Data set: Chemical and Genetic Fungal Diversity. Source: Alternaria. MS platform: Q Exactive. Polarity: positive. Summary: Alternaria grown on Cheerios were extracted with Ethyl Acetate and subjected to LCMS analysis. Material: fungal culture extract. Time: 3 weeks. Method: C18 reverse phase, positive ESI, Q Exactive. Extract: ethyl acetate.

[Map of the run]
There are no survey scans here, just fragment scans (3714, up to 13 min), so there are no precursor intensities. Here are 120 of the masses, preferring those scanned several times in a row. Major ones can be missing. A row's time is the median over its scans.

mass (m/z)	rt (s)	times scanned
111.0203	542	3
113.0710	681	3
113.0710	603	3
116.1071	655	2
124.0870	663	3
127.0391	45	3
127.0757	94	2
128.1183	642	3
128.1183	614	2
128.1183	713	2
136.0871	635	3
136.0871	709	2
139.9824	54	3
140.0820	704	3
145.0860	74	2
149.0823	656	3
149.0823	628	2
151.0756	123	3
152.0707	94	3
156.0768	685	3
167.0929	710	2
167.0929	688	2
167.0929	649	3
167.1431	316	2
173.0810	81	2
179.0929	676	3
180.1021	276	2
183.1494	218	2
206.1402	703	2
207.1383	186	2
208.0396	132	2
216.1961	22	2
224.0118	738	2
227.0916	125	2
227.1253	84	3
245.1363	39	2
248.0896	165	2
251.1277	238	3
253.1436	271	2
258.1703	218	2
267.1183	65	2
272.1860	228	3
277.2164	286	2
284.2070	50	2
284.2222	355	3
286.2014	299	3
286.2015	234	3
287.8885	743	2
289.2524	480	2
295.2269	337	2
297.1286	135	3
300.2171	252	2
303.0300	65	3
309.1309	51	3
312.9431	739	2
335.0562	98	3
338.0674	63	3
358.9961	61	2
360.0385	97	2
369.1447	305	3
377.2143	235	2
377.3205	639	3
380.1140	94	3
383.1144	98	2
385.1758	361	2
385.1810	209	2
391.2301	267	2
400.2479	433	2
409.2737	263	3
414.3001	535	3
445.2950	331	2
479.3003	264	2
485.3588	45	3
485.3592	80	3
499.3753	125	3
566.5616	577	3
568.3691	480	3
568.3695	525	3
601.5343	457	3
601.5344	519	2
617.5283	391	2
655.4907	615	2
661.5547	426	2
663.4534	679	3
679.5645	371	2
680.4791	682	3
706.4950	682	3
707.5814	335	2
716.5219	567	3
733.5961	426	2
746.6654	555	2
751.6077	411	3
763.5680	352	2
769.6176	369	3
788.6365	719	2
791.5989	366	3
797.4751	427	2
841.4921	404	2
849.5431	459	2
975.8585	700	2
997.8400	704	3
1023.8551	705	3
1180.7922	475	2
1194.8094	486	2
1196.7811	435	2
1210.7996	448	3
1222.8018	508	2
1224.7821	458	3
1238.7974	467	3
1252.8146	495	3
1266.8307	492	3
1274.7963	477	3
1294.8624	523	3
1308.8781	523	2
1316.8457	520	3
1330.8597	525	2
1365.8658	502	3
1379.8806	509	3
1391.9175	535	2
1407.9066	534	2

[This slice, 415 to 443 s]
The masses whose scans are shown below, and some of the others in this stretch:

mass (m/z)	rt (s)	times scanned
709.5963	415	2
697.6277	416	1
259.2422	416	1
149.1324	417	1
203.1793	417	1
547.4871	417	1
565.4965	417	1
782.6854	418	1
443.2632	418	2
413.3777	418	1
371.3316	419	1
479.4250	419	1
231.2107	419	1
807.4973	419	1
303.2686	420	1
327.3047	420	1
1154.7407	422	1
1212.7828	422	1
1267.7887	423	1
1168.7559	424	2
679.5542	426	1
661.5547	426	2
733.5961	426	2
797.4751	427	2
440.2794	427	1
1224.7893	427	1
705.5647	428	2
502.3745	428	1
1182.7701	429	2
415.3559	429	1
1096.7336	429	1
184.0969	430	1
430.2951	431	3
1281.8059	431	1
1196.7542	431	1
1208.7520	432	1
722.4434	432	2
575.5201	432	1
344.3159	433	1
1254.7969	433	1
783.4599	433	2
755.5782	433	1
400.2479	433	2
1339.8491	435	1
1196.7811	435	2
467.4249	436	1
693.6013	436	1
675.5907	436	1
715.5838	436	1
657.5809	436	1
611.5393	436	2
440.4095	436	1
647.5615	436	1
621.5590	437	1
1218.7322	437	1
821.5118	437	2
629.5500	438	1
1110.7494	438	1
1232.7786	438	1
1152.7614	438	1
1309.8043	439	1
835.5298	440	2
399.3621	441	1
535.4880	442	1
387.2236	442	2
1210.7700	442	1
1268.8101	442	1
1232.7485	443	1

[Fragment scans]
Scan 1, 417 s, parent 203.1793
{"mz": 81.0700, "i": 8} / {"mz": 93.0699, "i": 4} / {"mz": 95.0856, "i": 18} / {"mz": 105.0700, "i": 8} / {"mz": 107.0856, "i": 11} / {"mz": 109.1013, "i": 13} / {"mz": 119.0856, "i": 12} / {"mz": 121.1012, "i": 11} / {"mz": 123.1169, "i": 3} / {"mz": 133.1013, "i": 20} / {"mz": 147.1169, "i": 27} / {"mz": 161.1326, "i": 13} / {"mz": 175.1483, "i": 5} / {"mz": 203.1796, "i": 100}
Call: Ion formula C15H23+; adduct and structure open.
Annotated peaks: 81.0700: C6H9+; 93.0699: C7H9+; 95.0856: C7H11+; 105.0700: C8H9+; 107.0856: C8H11+; 109.1013: C8H13+; 119.0856: C9H11+; 161.1326: C12H17+; 175.1483: C13H19+; 203.1796: precursor

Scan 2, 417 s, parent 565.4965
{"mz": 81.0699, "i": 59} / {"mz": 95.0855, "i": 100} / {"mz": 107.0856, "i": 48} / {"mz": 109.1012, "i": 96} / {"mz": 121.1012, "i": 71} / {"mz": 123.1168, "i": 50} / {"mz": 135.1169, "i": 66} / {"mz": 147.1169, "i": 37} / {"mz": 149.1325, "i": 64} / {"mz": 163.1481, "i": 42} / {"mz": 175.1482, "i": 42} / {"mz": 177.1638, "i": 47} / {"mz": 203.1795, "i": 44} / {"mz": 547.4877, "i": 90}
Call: The ion is best explained as C39H65O2+.
Annotated peaks: 81.0699: C6H9+; 95.0855: C7H11+; 107.0856: C8H11+; 109.1012: C8H13+; 149.1325: C11H17+; 163.1481: C12H19+; 175.1482: C13H19+; 177.1638: C13H21+; 203.1795: C15H23+; 547.4877: C39H63O+

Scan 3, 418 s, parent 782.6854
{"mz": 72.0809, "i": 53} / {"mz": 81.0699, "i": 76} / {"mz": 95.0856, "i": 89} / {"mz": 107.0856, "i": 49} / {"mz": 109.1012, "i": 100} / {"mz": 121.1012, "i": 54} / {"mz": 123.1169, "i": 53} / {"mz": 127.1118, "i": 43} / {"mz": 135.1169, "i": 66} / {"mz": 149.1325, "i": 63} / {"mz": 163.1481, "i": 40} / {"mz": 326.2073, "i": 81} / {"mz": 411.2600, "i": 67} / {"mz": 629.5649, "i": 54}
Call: Small ions: 163.1481 C12H19+, 149.1325 C11H17+, 127.1118 C8H15O+, 109.1012 C8H13+, 107.0856 C8H11+, 95.0856 C7H11+, 81.0699 C6H9+, 72.0809 C4H10N+. Formula: undetermined. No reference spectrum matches.

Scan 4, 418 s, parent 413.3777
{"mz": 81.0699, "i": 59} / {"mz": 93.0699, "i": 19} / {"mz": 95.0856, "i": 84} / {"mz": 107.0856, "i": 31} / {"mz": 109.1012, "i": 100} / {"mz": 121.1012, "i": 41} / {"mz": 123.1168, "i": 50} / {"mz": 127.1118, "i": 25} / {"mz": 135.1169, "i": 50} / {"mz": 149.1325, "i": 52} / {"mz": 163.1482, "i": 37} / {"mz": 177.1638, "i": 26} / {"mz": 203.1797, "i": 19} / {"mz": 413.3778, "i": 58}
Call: Ion formula C29H49O+; adduct and structure open.
Annotated peaks: 81.0699: C6H9+; 93.0699: C7H9+; 95.0856: C7H11+; 107.0856: C8H11+; 109.1012: C8H13+; 127.1118: C8H15O+; 149.1325: C11H17+; 163.1482: C12H19+; 177.1638: C13H21+; 203.1797: C15H23+; 413.3778: precursor

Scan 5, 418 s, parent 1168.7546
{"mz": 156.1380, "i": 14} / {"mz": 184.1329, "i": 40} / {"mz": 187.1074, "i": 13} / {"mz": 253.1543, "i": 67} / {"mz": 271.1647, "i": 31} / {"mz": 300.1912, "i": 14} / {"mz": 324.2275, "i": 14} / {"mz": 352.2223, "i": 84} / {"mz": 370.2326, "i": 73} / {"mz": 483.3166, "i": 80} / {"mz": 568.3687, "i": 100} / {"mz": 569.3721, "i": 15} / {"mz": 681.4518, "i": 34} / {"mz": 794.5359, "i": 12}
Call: Small ions: 156.1380 C9H18NO+. Formula: undetermined. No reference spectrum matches.

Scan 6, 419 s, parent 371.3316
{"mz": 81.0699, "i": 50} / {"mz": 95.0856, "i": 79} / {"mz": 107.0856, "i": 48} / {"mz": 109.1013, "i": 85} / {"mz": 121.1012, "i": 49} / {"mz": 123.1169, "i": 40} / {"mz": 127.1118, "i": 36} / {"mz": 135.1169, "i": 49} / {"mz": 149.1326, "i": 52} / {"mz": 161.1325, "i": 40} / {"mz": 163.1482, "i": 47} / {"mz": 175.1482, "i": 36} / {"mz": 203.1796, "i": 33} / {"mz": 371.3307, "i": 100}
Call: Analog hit: 24(S)-hydroxycholesterol | CC(C)C(O)CCC(C)C1CCC2C3CC=C4CC(O)CCC4(C)C3CCC12C | [M+H-H2O]+ | delta -14.0157 | -CH2. That gives C26H43O+.
Annotated peaks: 81.0699: C6H9+; 95.0856: C7H11+; 107.0856: C8H11+; 109.1013: C8H13+; 127.1118: C8H15O+; 149.1326: C11H17+; 161.1325: C12H17+; 163.1482: C12H19+; 175.1482: C13H19+; 203.1796: C15H23+; 371.3307: precursor

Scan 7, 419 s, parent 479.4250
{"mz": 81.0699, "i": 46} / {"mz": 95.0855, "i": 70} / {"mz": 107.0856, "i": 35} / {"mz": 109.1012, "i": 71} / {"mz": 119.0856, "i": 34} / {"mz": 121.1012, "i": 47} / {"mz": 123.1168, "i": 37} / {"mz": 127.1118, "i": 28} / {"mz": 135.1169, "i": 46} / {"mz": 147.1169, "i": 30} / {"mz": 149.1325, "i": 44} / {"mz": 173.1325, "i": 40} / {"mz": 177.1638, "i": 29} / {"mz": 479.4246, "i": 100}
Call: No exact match. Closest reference: Protopanaxadiol, CC(C)=CCCC(C)(O)C1CCC2(C)C1C(O)CC1C3(C)CCC(O)C(C)(C)C3CCC12C ([M+H-2H2O]+ 425.3778), shifted by +54.0470 (+C4H6). That gives C34H55O+. The scaffold is a hypothesis.
Annotated peaks: 81.0699: C6H9+; 95.0855: C7H11+; 107.0856: C8H11+; 109.1012: C8H13+; 119.0856: C9H11+; 149.1325: C11H17+; 173.1325: C13H17+; 177.1638: C13H21+; 479.4246: precursor

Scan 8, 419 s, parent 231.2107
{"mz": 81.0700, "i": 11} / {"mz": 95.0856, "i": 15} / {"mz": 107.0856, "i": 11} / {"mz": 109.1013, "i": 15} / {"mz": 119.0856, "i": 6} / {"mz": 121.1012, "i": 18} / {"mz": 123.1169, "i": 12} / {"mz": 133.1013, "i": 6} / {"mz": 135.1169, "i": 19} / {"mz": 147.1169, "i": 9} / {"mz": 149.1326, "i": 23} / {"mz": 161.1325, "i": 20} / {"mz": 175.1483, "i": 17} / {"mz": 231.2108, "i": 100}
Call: Ion formula C17H27+; adduct and structure open.
Annotated peaks: 81.0700: C6H9+; 95.0856: C7H11+; 107.0856: C8H11+; 109.1013: C8H13+; 119.0856: C9H11+; 149.1326: C11H17+; 161.1325: C12H17+; 175.1483: C13H19+; 231.2108: precursor

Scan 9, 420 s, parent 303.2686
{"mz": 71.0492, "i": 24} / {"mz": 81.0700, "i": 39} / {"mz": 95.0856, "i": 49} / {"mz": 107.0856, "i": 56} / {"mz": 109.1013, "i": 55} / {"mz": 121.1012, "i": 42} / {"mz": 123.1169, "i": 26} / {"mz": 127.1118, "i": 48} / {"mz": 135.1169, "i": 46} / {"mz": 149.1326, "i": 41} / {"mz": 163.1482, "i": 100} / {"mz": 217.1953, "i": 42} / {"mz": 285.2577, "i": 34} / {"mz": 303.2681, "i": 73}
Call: Ion formula C21H35O+; adduct and structure open.
Annotated peaks: 71.0492: C4H7O+; 81.0700: C6H9+; 95.0856: C7H11+; 107.0856: C8H11+; 109.1013: C8H13+; 127.1118: C8H15O+; 149.1326: C11H17+; 163.1482: C12H19+; 217.1953: C16H25+; 285.2577: C21H33+; 303.2681: precursor

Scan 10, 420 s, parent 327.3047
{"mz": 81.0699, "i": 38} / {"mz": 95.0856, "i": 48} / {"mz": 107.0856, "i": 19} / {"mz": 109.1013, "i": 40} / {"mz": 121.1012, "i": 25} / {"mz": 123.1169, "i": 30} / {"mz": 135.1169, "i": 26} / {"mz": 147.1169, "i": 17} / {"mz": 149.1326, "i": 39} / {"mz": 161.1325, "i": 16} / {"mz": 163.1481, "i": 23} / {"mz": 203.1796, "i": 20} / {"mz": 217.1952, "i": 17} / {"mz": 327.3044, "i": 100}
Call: Ion formula C24H39+; adduct and structure open.
Annotated peaks: 81.0699: C6H9+; 95.0856: C7H11+; 107.0856: C8H11+; 109.1013: C8H13+; 149.1326: C11H17+; 161.1325: C12H17+; 163.1481: C12H19+; 203.1796: C15H23+; 217.1952: C16H25+; 327.3044: precursor

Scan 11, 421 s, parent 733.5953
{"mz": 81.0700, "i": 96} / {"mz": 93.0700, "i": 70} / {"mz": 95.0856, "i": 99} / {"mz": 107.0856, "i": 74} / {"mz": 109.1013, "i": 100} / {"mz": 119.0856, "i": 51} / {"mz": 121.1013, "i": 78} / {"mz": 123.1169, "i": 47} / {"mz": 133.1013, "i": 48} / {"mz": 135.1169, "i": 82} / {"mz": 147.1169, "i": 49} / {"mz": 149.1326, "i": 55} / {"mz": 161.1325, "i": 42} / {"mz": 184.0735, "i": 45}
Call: Small ions: 161.1325 C12H17+, 149.1326 C11H17+, 119.0856 C9H11+, 109.1013 C8H13+, 107.0856 C8H11+, 95.0856 C7H11+, 93.0700 C7H9+, 81.0700 C6H9+. Ranked ion formulas (unconfirmed): C45H81O7+ 0.34; C40H81N2O9+ 0.13. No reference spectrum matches.

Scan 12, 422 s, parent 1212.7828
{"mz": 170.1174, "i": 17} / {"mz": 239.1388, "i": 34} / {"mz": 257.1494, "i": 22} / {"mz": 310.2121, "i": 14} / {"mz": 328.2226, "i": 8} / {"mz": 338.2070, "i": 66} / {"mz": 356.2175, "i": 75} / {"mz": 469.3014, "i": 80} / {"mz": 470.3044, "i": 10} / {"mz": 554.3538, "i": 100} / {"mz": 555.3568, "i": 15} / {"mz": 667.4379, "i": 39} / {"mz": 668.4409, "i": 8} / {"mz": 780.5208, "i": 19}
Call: Small ions: 170.1174 C9H16NO2+. Formula: undetermined. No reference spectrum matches.

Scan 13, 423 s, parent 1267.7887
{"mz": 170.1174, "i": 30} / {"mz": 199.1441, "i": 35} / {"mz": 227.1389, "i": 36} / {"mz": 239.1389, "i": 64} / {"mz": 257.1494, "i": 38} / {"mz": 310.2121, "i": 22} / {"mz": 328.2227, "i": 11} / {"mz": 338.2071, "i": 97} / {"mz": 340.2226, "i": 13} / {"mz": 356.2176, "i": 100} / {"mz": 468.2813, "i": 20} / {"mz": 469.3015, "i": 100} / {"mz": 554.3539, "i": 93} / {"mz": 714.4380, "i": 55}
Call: Small ions: 170.1174 C9H16NO2+. Formula: undetermined. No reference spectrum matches.

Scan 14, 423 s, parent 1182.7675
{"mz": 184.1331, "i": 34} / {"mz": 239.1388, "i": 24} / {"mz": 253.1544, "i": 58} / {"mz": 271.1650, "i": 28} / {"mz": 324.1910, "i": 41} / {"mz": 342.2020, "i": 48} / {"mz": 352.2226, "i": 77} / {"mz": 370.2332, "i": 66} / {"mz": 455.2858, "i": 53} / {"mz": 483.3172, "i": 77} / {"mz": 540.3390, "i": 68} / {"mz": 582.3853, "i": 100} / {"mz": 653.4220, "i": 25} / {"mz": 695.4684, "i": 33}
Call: Formula: undetermined. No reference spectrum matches.

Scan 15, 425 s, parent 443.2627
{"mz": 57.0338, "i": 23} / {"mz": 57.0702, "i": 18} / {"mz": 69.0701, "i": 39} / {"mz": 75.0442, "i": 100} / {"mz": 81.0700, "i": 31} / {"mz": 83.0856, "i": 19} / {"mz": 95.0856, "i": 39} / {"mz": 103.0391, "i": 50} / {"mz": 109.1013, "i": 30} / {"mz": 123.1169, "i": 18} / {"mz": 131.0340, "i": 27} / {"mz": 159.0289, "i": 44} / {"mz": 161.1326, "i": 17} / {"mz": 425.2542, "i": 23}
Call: C23H39O8+; most likely C23H38O8 as [M+H]+. No structure assigned.
Annotated peaks: 57.0338: C3H5O+; 57.0702: C4H9+; 69.0701: C5H9+; 75.0442: C3H7O2+; 81.0700: C6H9+; 83.0856: C6H11+; 95.0856: C7H11+; 103.0391: C4H7O3+; 109.1013: C8H13+; 131.0340: C5H7O4+; 159.0289: C6H7O5+; 161.1326: C12H17+; 425.2542: C23H37O7+

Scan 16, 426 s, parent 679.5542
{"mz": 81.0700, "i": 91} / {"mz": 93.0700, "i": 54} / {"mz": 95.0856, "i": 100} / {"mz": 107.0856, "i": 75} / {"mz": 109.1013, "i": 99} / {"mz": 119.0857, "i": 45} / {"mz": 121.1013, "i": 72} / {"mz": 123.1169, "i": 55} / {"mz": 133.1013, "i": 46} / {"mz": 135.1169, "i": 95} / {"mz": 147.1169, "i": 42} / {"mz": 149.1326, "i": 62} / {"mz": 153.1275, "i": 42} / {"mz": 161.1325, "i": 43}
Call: Small ions: 161.1325 C12H17+, 153.1275 C10H17O+, 149.1326 C11H17+, 119.0857 C9H11+, 109.1013 C8H13+, 107.0856 C8H11+, 95.0856 C7H11+, 93.0700 C7H9+, 81.0700 C6H9+. Ranked ion formulas (unconfirmed): C40H76N2O4P+ 0.22. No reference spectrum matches.

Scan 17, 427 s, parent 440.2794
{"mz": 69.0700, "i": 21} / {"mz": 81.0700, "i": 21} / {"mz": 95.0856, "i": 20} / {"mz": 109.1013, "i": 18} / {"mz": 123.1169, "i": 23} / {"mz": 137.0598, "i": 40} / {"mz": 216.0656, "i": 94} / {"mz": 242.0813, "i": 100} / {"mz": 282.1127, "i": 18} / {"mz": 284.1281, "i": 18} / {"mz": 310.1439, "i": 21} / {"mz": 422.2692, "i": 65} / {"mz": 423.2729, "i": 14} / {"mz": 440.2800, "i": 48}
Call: Ion formula C27H38NO4+; adduct and structure open. Class: Prenol lipids.
Annotated peaks: 69.0700: C5H9+; 81.0700: C6H9+; 95.0856: C7H11+; 109.1013: C8H13+; 137.0598: C8H9O2+; 216.0656: C12H10NO3+; 242.0813: C14H12NO3+; 282.1127: C17H16NO3+; 284.1281: C17H18NO3+; 310.1439: C19H20NO3+; 422.2692: C27H36NO3+; 440.2800: precursor

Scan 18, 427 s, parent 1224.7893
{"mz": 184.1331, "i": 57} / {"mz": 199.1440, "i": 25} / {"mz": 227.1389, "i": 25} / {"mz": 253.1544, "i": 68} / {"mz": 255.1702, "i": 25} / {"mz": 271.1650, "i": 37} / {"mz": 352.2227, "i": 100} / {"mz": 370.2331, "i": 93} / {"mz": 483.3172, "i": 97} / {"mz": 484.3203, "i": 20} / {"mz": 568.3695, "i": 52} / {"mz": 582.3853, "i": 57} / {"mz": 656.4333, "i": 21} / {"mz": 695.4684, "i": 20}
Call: Formula: undetermined. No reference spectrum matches.

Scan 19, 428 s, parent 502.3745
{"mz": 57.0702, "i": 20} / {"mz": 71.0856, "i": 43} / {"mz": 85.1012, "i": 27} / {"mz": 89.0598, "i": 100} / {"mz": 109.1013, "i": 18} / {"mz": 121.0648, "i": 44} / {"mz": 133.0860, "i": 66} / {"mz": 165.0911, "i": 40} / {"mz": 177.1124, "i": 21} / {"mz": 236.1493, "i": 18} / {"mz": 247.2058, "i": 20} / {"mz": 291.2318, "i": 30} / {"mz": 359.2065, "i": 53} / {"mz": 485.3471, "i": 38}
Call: Ion formula C27H52NO7+; adduct and structure open.
Annotated peaks: 57.0702: C4H9+; 71.0856: C5H11+; 85.1012: C6H13+; 109.1013: C8H13+; 121.0648: C8H9O+; 165.0911: C10H13O2+; 236.1493: C10H22NO5+; 247.2058: C17H27O+; 359.2065: C18H31O7+; 485.3471: C27H49O7+

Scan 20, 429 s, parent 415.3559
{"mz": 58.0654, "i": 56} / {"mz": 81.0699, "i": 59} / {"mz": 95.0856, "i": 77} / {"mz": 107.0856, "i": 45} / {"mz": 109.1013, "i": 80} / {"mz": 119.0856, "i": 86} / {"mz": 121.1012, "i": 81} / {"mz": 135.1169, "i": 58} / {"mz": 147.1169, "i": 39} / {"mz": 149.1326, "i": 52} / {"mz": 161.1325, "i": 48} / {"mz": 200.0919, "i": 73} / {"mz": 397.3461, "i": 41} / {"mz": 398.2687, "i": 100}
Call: Ion formula C28H47O2+; adduct and structure open.
Annotated peaks: 81.0699: C6H9+; 95.0856: C7H11+; 107.0856: C8H11+; 109.1013: C8H13+; 119.0856: C9H11+; 149.1326: C11H17+; 161.1325: C12H17+; 397.3461: C28H45O+

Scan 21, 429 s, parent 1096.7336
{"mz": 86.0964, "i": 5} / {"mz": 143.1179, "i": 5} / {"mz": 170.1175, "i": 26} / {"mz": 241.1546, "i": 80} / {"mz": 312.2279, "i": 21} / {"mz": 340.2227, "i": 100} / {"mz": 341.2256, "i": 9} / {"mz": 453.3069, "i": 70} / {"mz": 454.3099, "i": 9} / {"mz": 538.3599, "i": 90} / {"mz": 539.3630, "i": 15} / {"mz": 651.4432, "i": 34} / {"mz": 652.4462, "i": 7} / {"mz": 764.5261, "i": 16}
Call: Small ions: 170.1175 C9H16NO2+, 86.0964 C5H12N+. Formula: undetermined. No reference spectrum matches.

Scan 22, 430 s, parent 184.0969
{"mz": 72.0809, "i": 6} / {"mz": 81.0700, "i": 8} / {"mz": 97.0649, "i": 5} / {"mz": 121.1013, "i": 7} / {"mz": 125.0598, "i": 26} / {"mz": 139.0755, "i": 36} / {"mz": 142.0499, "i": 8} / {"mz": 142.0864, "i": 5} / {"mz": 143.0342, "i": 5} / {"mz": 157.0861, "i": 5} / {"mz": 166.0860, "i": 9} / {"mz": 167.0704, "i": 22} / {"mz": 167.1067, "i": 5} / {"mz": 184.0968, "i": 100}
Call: Ion formula C9H14NO3+; adduct and structure open.
Annotated peaks: 72.0809: C4H10N+; 81.0700: C6H9+; 97.0649: C6H9O+; 125.0598: C7H9O2+; 139.0755: C8H11O2+; 142.0499: C6H8NO3+; 142.0864: C7H12NO2+; 157.0861: C8H13O3+; 166.0860: C9H12NO2+; 167.0704: C9H11O3+; 184.0968: precursor

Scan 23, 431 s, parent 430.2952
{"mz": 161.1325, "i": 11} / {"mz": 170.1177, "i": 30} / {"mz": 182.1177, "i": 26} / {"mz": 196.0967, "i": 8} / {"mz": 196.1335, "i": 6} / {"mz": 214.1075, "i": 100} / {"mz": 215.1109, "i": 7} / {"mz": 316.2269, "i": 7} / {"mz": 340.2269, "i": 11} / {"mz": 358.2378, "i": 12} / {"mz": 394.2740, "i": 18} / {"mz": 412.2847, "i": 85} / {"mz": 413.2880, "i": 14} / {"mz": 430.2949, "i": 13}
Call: [M+H]+ of C26H39NO4; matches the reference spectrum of CCC(C)c1c(O)c(C(=O)C2C3C(C)CC(C)CC3C=CC2C2(C)OC2C)c(O)n1C.
Annotated peaks: 161.1325: C12H17+; 170.1177: C9H16NO2+; 182.1177: C10H16NO2+; 196.0967: C10H14NO3+; 196.1335: C11H18NO2+; 214.1075: C10H16NO4+; 316.2269: C20H30NO2+; 340.2269: C22H30NO2+; 358.2378: C22H32NO3+; 394.2740: C26H36NO2+; 412.2847: C26H38NO3+; 430.2949: precursor

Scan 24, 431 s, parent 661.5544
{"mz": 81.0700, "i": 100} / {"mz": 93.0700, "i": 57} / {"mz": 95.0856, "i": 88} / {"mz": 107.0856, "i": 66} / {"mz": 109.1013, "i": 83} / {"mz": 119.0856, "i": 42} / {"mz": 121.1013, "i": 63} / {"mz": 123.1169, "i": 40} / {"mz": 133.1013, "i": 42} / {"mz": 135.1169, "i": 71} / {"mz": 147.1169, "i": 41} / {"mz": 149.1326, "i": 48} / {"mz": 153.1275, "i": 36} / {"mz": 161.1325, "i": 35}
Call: Ion formula probably C45H73O3+. This ion alone may not settle the call.
Annotated peaks: 81.0700: C6H9+; 93.0700: C7H9+; 95.0856: C7H11+; 107.0856: C8H11+; 109.1013: C8H13+; 119.0856: C9H11+; 149.1326: C11H17+; 153.1275: C10H17O+; 161.1325: C12H17+

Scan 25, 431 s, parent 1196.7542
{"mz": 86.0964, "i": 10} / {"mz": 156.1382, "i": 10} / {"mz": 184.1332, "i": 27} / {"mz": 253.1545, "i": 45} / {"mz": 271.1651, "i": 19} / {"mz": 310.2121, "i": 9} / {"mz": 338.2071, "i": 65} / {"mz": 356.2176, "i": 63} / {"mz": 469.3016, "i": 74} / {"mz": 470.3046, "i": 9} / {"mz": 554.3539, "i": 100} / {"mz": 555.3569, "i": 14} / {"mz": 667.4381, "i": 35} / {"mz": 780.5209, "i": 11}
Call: Small ions: 156.1382 C9H18NO+, 86.0964 C5H12N+. Formula: undetermined. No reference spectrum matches.

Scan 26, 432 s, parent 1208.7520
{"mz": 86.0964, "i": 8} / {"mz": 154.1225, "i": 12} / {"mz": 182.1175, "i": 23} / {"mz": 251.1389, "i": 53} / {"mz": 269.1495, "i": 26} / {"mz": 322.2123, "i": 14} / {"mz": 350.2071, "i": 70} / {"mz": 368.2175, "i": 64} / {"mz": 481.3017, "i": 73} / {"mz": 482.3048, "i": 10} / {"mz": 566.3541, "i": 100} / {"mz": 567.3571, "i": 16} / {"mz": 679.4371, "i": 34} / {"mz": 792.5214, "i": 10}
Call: Small ions: 154.1225 C9H16NO+, 86.0964 C5H12N+. Formula: undetermined. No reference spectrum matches.

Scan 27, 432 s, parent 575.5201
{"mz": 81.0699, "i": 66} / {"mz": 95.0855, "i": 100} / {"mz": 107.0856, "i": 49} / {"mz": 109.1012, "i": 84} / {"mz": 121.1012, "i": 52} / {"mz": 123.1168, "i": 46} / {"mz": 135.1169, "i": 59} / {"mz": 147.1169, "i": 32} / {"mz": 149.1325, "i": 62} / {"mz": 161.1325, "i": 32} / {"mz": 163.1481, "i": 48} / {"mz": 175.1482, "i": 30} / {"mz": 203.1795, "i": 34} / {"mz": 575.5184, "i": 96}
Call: Ion formula probably C41H67O+.
Annotated peaks: 81.0699: C6H9+; 95.0855: C7H11+; 107.0856: C8H11+; 109.1012: C8H13+; 149.1325: C11H17+; 161.1325: C12H17+; 163.1481: C12H19+; 175.1482: C13H19+; 203.1795: C15H23+; 575.5184: precursor

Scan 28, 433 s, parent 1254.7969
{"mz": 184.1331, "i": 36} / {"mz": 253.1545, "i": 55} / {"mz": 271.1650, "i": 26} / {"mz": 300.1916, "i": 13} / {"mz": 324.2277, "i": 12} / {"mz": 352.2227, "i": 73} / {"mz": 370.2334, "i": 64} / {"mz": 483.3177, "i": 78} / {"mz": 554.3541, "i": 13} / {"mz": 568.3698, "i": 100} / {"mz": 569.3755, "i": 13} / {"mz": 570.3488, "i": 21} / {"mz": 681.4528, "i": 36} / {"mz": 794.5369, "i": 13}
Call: Formula: undetermined. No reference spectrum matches.

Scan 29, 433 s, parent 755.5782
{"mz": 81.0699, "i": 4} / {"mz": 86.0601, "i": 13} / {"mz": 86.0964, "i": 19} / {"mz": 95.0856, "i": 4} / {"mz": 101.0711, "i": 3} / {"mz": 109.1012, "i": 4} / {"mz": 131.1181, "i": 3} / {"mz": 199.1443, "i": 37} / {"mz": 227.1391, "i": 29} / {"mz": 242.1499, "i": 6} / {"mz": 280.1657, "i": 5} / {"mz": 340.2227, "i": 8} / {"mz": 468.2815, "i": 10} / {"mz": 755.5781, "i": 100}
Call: Small ions: 131.1181 C6H15N2O+, 109.1012 C8H13+, 101.0711 C4H9N2O+, 95.0856 C7H11+, 86.0964 C5H12N+, 86.0601 C4H8NO+, 81.0699 C6H9+. Formula: undetermined. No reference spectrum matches.

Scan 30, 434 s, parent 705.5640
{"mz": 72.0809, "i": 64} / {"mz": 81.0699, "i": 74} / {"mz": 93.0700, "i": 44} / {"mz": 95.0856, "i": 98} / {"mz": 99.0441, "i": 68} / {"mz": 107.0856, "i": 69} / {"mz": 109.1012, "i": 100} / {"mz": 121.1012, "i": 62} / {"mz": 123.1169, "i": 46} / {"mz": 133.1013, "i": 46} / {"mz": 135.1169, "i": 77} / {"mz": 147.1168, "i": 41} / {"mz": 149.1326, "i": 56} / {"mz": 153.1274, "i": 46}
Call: Small ions: 153.1274 C10H17O+, 149.1326 C11H17+, 109.1012 C8H13+, 107.0856 C8H11+, 99.0441 C5H7O2+, 95.0856 C7H11+, 93.0700 C7H9+, 81.0699 C6H9+, 72.0809 C4H10N+. Ranked ion formulas (unconfirmed): C38H77N2O9+ 0.25. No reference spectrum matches.

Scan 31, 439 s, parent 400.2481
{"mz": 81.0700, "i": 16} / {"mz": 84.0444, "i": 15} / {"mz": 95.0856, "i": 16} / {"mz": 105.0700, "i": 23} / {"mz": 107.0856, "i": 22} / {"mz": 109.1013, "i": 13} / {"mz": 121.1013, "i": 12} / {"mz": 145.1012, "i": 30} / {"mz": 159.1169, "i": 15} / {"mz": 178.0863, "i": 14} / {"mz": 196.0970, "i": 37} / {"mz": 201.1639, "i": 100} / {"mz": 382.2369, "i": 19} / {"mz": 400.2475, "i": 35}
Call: Tentative: Altersetin (C24H33NO4, [M+H]+), CC=CC=CC1C=CC2CC(C)CCC2C1(C)C(O)=C1C(=O)C(C(C)O)N=C1O, or a close isomer. Could also be CC=CC=CC1C=CC2CC(C)CCC2C1(C)C(=O)c1c(O)[nH]c(C(C)O)c1O.
Annotated peaks: 81.0700: C6H9+; 84.0444: C4H6NO+; 95.0856: C7H11+; 105.0700: C8H9+; 107.0856: C8H11+; 109.1013: C8H13+; 145.1012: C11H13+; 159.1169: C12H15+; 178.0863: C10H12NO2+; 196.0970: C10H14NO3+; 201.1639: C15H21+; 382.2369: C24H32NO3+; 400.2475: precursor

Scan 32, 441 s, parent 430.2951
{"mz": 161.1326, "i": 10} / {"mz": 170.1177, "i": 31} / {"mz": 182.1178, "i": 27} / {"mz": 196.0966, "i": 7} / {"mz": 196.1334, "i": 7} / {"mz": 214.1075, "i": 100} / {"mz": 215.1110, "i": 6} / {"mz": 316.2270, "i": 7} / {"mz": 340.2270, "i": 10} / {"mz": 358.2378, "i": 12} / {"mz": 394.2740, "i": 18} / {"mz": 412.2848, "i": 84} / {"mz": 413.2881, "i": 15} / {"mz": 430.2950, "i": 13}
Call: C26H39NO4, [M+H]+, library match (level 2). SMILES CCC(C)c1c(O)c(C(=O)C2C3C(C)CC(C)CC3C=CC2C2(C)OC2C)c(O)n1C.
Annotated peaks: 161.1326: C12H17+; 170.1177: C9H16NO2+; 182.1178: C10H16NO2+; 196.0966: C10H14NO3+; 196.1334: C11H18NO2+; 214.1075: C10H16NO4+; 316.2270: C20H30NO2+; 340.2270: C22H30NO2+; 358.2378: C22H32NO3+; 394.2740: C26H36NO2+; 412.2848: C26H38NO3+; 430.2950: precursor

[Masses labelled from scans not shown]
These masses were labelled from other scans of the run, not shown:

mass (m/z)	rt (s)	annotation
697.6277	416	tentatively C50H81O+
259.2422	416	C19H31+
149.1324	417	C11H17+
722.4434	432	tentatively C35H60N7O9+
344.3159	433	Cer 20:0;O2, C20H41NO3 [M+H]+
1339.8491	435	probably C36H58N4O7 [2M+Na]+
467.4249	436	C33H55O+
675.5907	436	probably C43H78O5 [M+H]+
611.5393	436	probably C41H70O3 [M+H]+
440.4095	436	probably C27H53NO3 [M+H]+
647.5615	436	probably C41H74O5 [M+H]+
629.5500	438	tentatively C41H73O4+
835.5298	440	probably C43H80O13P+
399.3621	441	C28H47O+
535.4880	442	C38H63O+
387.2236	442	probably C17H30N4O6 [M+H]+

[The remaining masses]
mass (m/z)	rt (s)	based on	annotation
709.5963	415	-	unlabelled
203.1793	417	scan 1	C15H23+
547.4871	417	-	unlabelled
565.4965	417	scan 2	C39H65O2+
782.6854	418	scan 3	unlabelled
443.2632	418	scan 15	probably C23H38O8 [M+H]+
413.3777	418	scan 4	C29H49O+
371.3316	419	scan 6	C26H43O+
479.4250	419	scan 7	C34H55O+
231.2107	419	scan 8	C17H27+
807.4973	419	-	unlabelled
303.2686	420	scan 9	C21H35O+
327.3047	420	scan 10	C24H39+
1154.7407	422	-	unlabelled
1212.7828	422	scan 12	unlabelled
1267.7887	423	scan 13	unlabelled
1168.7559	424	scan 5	unlabelled
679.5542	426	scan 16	unlabelled
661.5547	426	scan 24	tentatively C45H73O3+
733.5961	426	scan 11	unlabelled
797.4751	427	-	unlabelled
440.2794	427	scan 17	C27H38NO4+
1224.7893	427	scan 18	unlabelled
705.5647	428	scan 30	unlabelled
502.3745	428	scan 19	C27H52NO7+
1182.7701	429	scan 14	unlabelled
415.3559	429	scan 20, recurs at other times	C28H47O2+ (perhaps background, or a peak's tail)
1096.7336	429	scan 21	unlabelled
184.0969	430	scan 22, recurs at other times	C9H14NO3+ (perhaps background, or a peak's tail)
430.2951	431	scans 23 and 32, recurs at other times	putatively CCC(C)c1c(O)c(C(=O)C2C3C(C)CC(C)CC3C=CC2C2(C)OC2C)c(O)n1C, C26H39NO4 [M+H]+ (perhaps background, or a peak's tail)
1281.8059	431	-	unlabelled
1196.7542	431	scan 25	unlabelled
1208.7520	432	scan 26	unlabelled
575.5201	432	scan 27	tentatively C41H67O+
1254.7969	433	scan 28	unlabelled
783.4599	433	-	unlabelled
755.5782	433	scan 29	unlabelled
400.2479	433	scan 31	tentatively Altersetin or an isomer, C24H33NO4 [M+H]+
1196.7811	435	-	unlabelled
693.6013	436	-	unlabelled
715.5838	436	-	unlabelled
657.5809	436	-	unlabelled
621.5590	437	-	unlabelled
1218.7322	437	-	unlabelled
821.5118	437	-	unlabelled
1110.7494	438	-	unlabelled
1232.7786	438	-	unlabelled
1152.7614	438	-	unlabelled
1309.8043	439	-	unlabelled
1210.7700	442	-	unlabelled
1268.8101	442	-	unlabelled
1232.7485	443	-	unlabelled